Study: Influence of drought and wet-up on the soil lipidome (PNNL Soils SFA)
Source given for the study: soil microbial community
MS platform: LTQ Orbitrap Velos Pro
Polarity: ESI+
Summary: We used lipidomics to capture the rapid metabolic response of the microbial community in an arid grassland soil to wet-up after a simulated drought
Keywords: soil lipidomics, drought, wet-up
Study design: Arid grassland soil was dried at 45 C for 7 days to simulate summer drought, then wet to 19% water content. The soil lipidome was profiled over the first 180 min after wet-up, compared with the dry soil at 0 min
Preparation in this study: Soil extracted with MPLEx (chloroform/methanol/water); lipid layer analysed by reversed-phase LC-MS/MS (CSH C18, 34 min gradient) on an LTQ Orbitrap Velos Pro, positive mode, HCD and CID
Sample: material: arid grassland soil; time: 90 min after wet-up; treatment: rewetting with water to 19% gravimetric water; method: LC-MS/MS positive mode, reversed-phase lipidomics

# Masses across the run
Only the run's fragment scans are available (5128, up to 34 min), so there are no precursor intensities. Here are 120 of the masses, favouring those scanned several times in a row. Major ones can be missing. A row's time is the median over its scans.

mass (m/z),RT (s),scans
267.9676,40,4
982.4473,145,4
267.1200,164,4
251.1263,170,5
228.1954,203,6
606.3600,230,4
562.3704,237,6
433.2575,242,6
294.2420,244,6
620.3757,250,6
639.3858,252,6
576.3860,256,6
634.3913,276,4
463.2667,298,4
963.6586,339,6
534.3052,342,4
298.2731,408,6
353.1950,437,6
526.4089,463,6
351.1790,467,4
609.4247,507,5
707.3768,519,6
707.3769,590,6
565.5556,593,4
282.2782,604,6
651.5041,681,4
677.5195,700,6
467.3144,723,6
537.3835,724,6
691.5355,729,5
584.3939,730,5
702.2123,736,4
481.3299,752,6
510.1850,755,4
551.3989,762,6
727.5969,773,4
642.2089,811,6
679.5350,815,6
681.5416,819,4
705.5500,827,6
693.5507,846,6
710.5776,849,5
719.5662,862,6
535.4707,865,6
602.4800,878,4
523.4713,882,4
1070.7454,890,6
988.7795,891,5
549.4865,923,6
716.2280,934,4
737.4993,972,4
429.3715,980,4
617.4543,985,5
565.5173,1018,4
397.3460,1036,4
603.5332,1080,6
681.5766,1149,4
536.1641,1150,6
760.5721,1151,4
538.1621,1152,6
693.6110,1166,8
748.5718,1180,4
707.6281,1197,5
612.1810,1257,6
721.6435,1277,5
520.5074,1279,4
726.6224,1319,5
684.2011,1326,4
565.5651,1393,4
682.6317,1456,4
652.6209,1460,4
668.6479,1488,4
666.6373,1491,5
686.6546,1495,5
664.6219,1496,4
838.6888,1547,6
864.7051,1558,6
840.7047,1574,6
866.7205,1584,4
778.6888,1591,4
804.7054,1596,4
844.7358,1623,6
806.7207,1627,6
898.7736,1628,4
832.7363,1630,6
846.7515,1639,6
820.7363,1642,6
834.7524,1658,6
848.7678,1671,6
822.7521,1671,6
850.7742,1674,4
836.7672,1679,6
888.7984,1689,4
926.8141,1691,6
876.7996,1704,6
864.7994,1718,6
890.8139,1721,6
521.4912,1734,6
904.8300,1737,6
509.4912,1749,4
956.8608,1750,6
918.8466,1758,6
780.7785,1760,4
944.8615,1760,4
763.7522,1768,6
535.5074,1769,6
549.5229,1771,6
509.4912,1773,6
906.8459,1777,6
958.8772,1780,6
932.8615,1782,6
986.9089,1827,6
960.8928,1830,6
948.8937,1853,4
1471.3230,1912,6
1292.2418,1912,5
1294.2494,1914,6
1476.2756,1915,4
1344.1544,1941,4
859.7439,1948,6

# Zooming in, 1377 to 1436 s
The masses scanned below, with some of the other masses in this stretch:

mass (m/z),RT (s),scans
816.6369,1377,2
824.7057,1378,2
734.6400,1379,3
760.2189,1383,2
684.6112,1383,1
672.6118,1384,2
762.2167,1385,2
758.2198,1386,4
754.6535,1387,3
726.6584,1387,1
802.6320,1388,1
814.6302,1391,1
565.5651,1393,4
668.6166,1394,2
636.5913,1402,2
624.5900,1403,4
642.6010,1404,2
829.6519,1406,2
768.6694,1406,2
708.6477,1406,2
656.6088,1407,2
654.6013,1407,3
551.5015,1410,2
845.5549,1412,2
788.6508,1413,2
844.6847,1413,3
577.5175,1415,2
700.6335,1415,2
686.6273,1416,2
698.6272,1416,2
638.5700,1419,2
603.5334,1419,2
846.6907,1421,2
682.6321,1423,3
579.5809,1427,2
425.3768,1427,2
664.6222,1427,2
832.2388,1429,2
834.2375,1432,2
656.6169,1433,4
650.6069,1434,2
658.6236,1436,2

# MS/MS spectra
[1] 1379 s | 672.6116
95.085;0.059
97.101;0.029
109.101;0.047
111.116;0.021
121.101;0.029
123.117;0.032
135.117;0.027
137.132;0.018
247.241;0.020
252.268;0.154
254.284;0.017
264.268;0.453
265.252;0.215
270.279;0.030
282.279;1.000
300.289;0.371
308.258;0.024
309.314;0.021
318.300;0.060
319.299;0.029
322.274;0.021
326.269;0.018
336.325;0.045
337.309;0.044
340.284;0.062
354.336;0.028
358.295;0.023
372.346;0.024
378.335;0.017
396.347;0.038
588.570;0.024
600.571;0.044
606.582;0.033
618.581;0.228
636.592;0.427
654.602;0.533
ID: Tentatively the lipid Cer 40:0;O5 (C40H81NO6, [M+H]+). (p = 0.68).
Fragment ions: 654.602: C40H80NO5+ loss of H2O; 636.592: C40H78NO4+ loss of 2 H2O; 618.581: C40H76NO3+ loss of 3 H2O; 600.571: C40H74NO2+; 340.284: C20H38NO3+; 337.309: C22H41O2+; 336.325: C22H42NO+; 318.300: C18H40NO3+; 300.289: C18H38NO2+; 282.279: C18H36NO+; 265.252: C18H33O+; 264.268: C18H34N+; 252.268: C17H34N+; 109.101: C8H13+; 95.085: C7H11+

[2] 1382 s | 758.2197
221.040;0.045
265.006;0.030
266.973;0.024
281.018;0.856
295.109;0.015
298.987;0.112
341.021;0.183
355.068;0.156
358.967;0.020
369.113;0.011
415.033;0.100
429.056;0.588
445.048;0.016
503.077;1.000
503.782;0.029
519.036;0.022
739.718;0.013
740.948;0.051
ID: Likely siloxane background ion. This scan alone may not settle the call. (p = 0.93)

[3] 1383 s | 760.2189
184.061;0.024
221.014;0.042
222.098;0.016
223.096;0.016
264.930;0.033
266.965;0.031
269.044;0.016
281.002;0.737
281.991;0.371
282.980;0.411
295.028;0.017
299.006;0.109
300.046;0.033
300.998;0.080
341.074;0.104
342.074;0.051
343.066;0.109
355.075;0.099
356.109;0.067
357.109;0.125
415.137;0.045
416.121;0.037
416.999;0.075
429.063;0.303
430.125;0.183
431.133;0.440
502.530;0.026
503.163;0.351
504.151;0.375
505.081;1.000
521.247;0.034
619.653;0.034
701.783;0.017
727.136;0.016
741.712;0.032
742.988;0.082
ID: Likely siloxane background ion. This scan alone may not settle the call. (p = 0.93)

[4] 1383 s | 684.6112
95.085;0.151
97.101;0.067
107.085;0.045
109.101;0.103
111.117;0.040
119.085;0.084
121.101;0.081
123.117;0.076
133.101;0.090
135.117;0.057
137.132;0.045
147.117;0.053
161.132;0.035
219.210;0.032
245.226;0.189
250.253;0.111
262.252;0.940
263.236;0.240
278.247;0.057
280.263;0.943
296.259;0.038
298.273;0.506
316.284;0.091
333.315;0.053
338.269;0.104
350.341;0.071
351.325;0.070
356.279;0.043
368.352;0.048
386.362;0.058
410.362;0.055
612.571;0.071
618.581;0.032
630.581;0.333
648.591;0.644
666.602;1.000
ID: Tentatively the lipid Cer 41:1;O5 (C41H81NO6, [M+H]+). (p = 0.86).
Fragment ions: 666.602: C41H80NO5+ loss of H2O; 648.591: C41H78NO4+ loss of 2 H2O; 630.581: C41H76NO3+ loss of 3 H2O; 612.571: C41H74NO2+; 410.362: C25H48NO3+; 386.362: C23H48NO3+; 368.352: C23H46NO2+; 356.279: C20H38NO4+; 351.325: C23H43O2+; 350.341: C23H44NO+; 338.269: C20H36NO3+; 333.315: C23H41O+; 316.284: C18H38NO3+; 298.273: C18H36NO2+; 280.263: C18H34NO+; 278.247: C18H32NO+; 263.236: C18H31O+; 262.252: C18H32N+; 250.253: C17H32N+; 245.226: C18H29+; 147.117: C11H15+; 137.132: C10H17+; 135.117: C10H15+; 133.101: C10H13+; 123.117: C9H15+; 121.101: C9H13+; 119.085: C9H11+; 111.117: C8H15+; 109.101: C8H13+; 107.085: C8H11+; 97.101: C7H13+; 95.085: C7H11+

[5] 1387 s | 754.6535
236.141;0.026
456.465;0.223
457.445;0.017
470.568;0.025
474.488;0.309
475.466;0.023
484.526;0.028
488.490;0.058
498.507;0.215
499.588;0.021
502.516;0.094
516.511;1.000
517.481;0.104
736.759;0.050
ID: Ion C45H88NO7+, likely [M+H]+ of C45H87NO7; structure open. This scan alone may not settle the call. (p = 0.93).
Fragment ions: 517.481: C31H65O5+; 516.511: C35H66NO+

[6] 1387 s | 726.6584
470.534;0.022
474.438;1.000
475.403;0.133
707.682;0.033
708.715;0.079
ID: Best ion formula, uncertain: C44H88NO6+. This scan alone may not settle the call. Much of the strong signal is not assigned to this ion.

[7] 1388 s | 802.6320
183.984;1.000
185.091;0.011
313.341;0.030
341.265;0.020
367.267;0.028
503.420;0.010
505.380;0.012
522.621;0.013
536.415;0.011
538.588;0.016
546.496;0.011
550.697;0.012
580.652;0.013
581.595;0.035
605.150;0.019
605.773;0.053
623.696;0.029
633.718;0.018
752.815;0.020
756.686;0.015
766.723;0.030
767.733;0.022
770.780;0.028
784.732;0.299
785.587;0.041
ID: Best ion formula, uncertain: C45H89NO8P+. This scan alone may not settle the call. Much of the strong signal is not assigned to this ion.

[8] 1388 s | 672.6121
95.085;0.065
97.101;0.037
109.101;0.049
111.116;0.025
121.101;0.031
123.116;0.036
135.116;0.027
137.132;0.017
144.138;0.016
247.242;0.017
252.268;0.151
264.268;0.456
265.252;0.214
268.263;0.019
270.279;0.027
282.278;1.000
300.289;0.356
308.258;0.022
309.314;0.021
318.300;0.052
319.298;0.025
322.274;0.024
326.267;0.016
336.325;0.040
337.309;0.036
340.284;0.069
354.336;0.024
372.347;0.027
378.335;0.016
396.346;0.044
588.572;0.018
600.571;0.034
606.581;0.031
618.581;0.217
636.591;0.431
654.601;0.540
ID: Tentatively the lipid Cer 40:0;O5 (C40H81NO6, [M+H]+). (p = 0.68).
Fragment ions: 654.601: C40H80NO5+ loss of H2O; 636.591: C40H78NO4+ loss of 2 H2O; 618.581: C40H76NO3+ loss of 3 H2O; 340.284: C20H38NO3+; 318.300: C18H40NO3+; 300.289: C18H38NO2+; 282.278: C18H36NO+; 265.252: C18H33O+; 264.268: C18H34N+; 252.268: C17H34N+; 109.101: C8H13+; 95.085: C7H11+

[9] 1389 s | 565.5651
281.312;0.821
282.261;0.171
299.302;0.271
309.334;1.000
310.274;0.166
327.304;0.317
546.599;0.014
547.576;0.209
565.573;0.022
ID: Composition C36H73N2O2+; not identified further. This scan alone may not settle the call. Much of the strong signal is not assigned to this ion.

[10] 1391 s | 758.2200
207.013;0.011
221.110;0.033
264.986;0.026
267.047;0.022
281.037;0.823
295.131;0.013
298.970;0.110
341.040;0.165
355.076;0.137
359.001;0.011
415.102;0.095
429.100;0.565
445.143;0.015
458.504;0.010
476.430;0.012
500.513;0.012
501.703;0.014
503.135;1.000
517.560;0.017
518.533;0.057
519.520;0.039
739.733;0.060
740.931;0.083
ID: Likely siloxane background ion. This scan alone may not settle the call. (p = 0.93)

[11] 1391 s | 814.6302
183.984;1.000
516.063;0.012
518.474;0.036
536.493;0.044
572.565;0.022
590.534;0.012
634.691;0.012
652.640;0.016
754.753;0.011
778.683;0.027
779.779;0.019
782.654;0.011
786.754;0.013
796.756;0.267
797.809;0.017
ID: Best ion formula, uncertain: C46H89NO8P+. This scan alone may not settle the call. Much of the strong signal is not assigned to this ion.

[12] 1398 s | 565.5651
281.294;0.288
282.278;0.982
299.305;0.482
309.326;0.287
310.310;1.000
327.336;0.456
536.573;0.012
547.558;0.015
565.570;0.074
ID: [M+H]+ of C36H72N2O2; probably N-[2-(hexadecanoylamino)ethyl]octadecanamide, CCCCCCCCCCCCCCCCCC(=O)NCCNC(=O)CCCCCCCCCCCCCCC or a near isomer. (p = 0.73). Likely class: Fatty Acyls.
Fragment ions: 565.570: precursor; 327.336: C20H43N2O+; 310.310: C20H40NO+; 309.326: C20H41N2+; 299.305: C18H39N2O+; 282.278: C18H36NO+; 281.294: C18H37N2+

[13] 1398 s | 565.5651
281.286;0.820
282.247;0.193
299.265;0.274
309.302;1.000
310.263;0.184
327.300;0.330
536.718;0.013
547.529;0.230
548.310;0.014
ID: [M+H]+ of C36H72N2O2; a weak lead is N-[2-(hexadecanoylamino)ethyl]octadecanamide, CCCCCCCCCCCCCCCCCC(=O)NCCNC(=O)CCCCCCCCCCCCCCC or something close to it. This scan alone may not settle the call. (p = 0.69).
Fragment ions: 327.300: C19H39N2O2+

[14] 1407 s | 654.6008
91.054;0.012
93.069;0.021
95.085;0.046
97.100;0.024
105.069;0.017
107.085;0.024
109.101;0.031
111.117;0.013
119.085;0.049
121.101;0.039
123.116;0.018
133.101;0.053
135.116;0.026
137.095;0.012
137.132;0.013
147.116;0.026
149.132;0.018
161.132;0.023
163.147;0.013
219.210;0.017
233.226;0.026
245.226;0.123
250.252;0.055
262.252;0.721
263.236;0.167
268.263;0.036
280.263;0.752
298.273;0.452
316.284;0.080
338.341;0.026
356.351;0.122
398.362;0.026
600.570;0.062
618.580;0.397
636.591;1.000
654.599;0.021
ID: Ion C40H80NO5+, likely [M+H]+ of C40H79NO5; structure open. (p = 0.97).
Fragment ions: 654.599: precursor; 636.591: C40H78NO4+ loss of H2O; 618.580: C40H76NO3+ loss of 2 H2O; 600.570: C40H74NO2+ loss of 3 H2O; 356.351: C22H46NO2+; 316.284: C18H38NO3+; 298.273: C18H36NO2+; 280.263: C18H34NO+; 263.236: C18H31O+; 262.252: C18H32N+; 250.252: C17H32N+; 245.226: C18H29+; 133.101: C10H13+; 119.085: C9H11+; 95.085: C7H11+

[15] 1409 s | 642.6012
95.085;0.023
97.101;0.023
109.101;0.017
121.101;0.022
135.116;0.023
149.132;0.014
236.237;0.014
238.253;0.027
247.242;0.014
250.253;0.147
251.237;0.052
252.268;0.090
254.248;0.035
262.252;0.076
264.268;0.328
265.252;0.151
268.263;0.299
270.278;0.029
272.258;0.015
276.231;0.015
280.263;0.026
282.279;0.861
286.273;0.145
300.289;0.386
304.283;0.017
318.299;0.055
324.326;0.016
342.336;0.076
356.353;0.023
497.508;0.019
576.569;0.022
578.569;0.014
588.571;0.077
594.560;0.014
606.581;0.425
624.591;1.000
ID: Lipid Cer 39:0;O4 (C39H79NO5, [M+H]+); chains and positions are not fixed. (p = 0.92).
Fragment ions: 624.591: C39H78NO4+ loss of H2O; 606.581: C39H76NO3+ loss of 2 H2O; 588.571: C39H74NO2+ loss of 3 H2O; 342.336: C21H44NO2+; 318.299: C18H40NO3+; 300.289: C18H38NO2+; 286.273: C17H36NO2+; 282.279: C18H36NO+; 268.263: C17H34NO+; 265.252: C18H33O+; 264.268: C18H34N+; 262.252: C18H32N+; 252.268: C17H34N+; 251.237: C17H31O+; 250.253: C17H32N+

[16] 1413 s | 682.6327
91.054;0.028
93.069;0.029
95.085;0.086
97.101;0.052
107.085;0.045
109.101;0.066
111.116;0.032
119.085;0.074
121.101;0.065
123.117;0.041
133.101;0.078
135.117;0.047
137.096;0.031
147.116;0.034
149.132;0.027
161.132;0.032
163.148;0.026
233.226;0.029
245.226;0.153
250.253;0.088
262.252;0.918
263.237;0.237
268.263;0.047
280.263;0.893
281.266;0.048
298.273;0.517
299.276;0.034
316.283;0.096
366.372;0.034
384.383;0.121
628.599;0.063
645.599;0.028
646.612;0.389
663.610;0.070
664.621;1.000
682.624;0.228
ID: Ion C42H84NO5+, likely [M+H]+ of C42H83NO5; structure open. (p = 0.99). Likely class: Sphingolipids.
Fragment ions: 664.621: C42H82NO4+ loss of H2O; 646.612: C42H80NO3+ loss of 2 H2O; 628.599: C42H78NO2+ loss of 3 H2O; 384.383: C24H50NO2+; 316.283: C18H38NO3+; 298.273: C18H36NO2+; 280.263: C18H34NO+; 268.263: C17H34NO+; 263.237: C18H31O+; 262.252: C18H32N+; 250.253: C17H32N+; 245.226: C18H29+; 135.117: C10H15+; 133.101: C10H13+; 123.117: C9H15+; 121.101: C9H13+; 119.085: C9H11+; 109.101: C8H13+; 107.085: C8H11+; 97.101: C7H13+; 95.085: C7H11+

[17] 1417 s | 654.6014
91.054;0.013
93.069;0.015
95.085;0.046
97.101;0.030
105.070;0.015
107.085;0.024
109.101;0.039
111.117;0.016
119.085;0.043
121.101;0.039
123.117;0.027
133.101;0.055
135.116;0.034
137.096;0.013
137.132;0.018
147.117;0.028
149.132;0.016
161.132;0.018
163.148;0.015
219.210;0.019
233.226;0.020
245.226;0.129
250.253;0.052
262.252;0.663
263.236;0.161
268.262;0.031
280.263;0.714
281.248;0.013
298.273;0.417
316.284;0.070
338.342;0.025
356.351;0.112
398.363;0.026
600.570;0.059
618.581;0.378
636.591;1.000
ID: Ion C40H80NO5+, likely [M+H]+ of C40H79NO5; structure open. (p = 0.97).
Fragment ions: 636.591: C40H78NO4+ loss of H2O; 618.581: C40H76NO3+ loss of 2 H2O; 600.570: C40H74NO2+ loss of 3 H2O; 356.351: C22H46NO2+; 316.284: C18H38NO3+; 298.273: C18H36NO2+; 280.263: C18H34NO+; 263.236: C18H31O+; 262.252: C18H32N+; 250.253: C17H32N+; 245.226: C18H29+; 133.101: C10H13+; 119.085: C9H11+; 95.085: C7H11+

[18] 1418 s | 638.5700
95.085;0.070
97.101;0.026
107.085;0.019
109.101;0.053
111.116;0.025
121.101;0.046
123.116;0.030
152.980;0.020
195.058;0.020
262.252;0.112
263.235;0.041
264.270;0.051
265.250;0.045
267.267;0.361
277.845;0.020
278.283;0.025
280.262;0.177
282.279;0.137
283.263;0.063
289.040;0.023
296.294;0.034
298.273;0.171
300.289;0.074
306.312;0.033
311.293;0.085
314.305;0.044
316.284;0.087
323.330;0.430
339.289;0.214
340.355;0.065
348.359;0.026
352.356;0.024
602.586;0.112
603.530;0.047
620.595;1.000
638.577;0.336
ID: The fragments point to diacylglycerol: DG 18:1_18:1, C39H72O5, [M+NH4]+.
Fragment ions: 638.577: precursor; 603.530: C39H71O4+ loss of H2O + NH3; 340.355: C22H46NO+; 339.289: C21H39O3+; 323.330: C22H43O+; 316.284: C18H38NO3+; 314.305: C19H40NO2+; 311.293: C20H39O2+; 300.289: C18H38NO2+; 298.273: C18H36NO2+; 283.263: C18H35O2+; 282.279: C18H36NO+; 280.262: C18H34NO+; 267.267: C18H35O+; 265.250: C18H33O+; 262.252: C18H32N+; 121.101: C9H13+; 109.101: C8H13+; 95.085: C7H11+

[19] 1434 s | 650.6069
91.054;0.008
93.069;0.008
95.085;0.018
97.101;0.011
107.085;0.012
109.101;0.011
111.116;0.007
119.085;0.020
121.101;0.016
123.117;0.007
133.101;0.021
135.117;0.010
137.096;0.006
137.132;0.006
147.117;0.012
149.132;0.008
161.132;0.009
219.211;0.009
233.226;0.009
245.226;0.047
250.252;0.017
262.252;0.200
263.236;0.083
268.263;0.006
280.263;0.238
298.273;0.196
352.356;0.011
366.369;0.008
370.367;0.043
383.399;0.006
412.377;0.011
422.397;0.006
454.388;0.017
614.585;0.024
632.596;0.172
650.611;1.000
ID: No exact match. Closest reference: Cer 42:2;O2 ([M+H]+ 648.6289), shifted by +1.9793 (+O -CH2). So [M+H]+ of C41H79NO4.
Fragment ions: 650.611: precursor; 632.596: C41H78NO3+ loss of H2O; 614.585: C41H76NO2+ loss of 2 H2O; 454.388: C27H52NO4+ loss of C14H28; 370.367: C23H48NO2+; 298.273: C18H36NO2+; 280.263: C18H34NO+; 268.263: C17H34NO+; 263.236: C18H31O+; 262.252: C18H32N+; 250.252: C17H32N+; 245.226: C18H29+; 233.226: C17H29+; 219.211: C16H27+; 161.132: C12H17+; 147.117: C11H15+; 137.132: C10H17+; 137.096: C9H13O+; 135.117: C10H15+; 133.101: C10H13+; 123.117: C9H15+; 121.101: C9H13+; 119.085: C9H11+; 111.116: C8H15+; 109.101: C8H13+; 107.085: C8H11+; 97.101: C7H13+; 95.085: C7H11+; 93.069: C7H9+; 91.054: C7H7+

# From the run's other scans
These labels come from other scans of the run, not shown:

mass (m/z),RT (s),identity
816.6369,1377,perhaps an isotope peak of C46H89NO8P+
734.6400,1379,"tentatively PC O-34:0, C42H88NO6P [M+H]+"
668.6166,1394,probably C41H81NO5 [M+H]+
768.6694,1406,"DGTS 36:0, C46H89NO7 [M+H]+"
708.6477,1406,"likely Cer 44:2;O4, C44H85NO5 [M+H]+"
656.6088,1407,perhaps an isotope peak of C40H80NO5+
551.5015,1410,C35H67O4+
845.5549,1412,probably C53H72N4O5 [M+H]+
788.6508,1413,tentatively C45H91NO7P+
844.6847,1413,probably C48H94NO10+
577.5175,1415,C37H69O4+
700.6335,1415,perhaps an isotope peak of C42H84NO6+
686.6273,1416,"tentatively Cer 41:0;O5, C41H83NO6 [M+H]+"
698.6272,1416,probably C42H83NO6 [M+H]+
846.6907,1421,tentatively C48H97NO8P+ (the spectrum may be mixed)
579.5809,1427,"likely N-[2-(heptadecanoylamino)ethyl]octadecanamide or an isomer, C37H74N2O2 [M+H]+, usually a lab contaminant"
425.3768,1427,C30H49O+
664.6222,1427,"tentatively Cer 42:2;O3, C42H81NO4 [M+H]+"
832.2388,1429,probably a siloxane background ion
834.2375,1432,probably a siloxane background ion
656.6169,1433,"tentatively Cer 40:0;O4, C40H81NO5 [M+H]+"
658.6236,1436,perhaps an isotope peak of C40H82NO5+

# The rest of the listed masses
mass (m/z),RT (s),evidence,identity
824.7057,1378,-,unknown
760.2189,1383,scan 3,probably a siloxane background ion
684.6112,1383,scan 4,"tentatively Cer 41:1;O5, C41H81NO6 [M+H]+"
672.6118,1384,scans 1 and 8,"tentatively Cer 40:0;O5, C40H81NO6 [M+H]+"
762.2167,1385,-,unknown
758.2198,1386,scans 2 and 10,probably a siloxane background ion
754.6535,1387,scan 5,probably C45H87NO7 [M+H]+
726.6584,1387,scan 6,tentatively C44H88NO6+ (the spectrum may be mixed)
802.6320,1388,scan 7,tentatively C45H89NO8P+ (the spectrum may be mixed)
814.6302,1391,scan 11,tentatively C46H89NO8P+ (the spectrum may be mixed)
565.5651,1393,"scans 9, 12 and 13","likely N-[2-(hexadecanoylamino)ethyl]octadecanamide or an isomer, C36H72N2O2 [M+H]+, usually a lab contaminant"
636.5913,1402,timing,probably [M+H-H2O]+ of the molecule that gives 654.6013 (C40H79NO5)
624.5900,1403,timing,probably [M+H-H2O]+ of the molecule that gives 642.6010 (Cer 39:0;O4)
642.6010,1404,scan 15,"Cer 39:0;O4, C39H79NO5 [M+H]+"
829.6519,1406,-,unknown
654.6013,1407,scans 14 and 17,probably C40H79NO5 [M+H]+
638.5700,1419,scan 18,"DG 18:1_18:1, C39H72O5 [M+NH4]+"
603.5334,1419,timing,probably [M+H-H2O]+ of the molecule that gives 638.5700 (DG 18:1_18:1)
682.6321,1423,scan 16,probably C42H83NO5 [M+H]+
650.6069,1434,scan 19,probably C41H79NO4 [M+H]+

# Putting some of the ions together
- At 1404 s, 2 masses probably come from one molecule, Cer 39:0;O4 (C39H79NO5): 642.6010 [M+H]+ and 624.5900 [M+H-H2O]+.
- At 1407 s, 2 masses probably come from one molecule, C40H79NO5: 654.6013 [M+H]+ and 636.5913 [M+H-H2O]+.
- At 1419 s, 2 masses probably come from one molecule, DG 18:1_18:1 (C39H72O5): 638.5700 [M+NH4]+ and 603.5334 [M+H-H2O]+.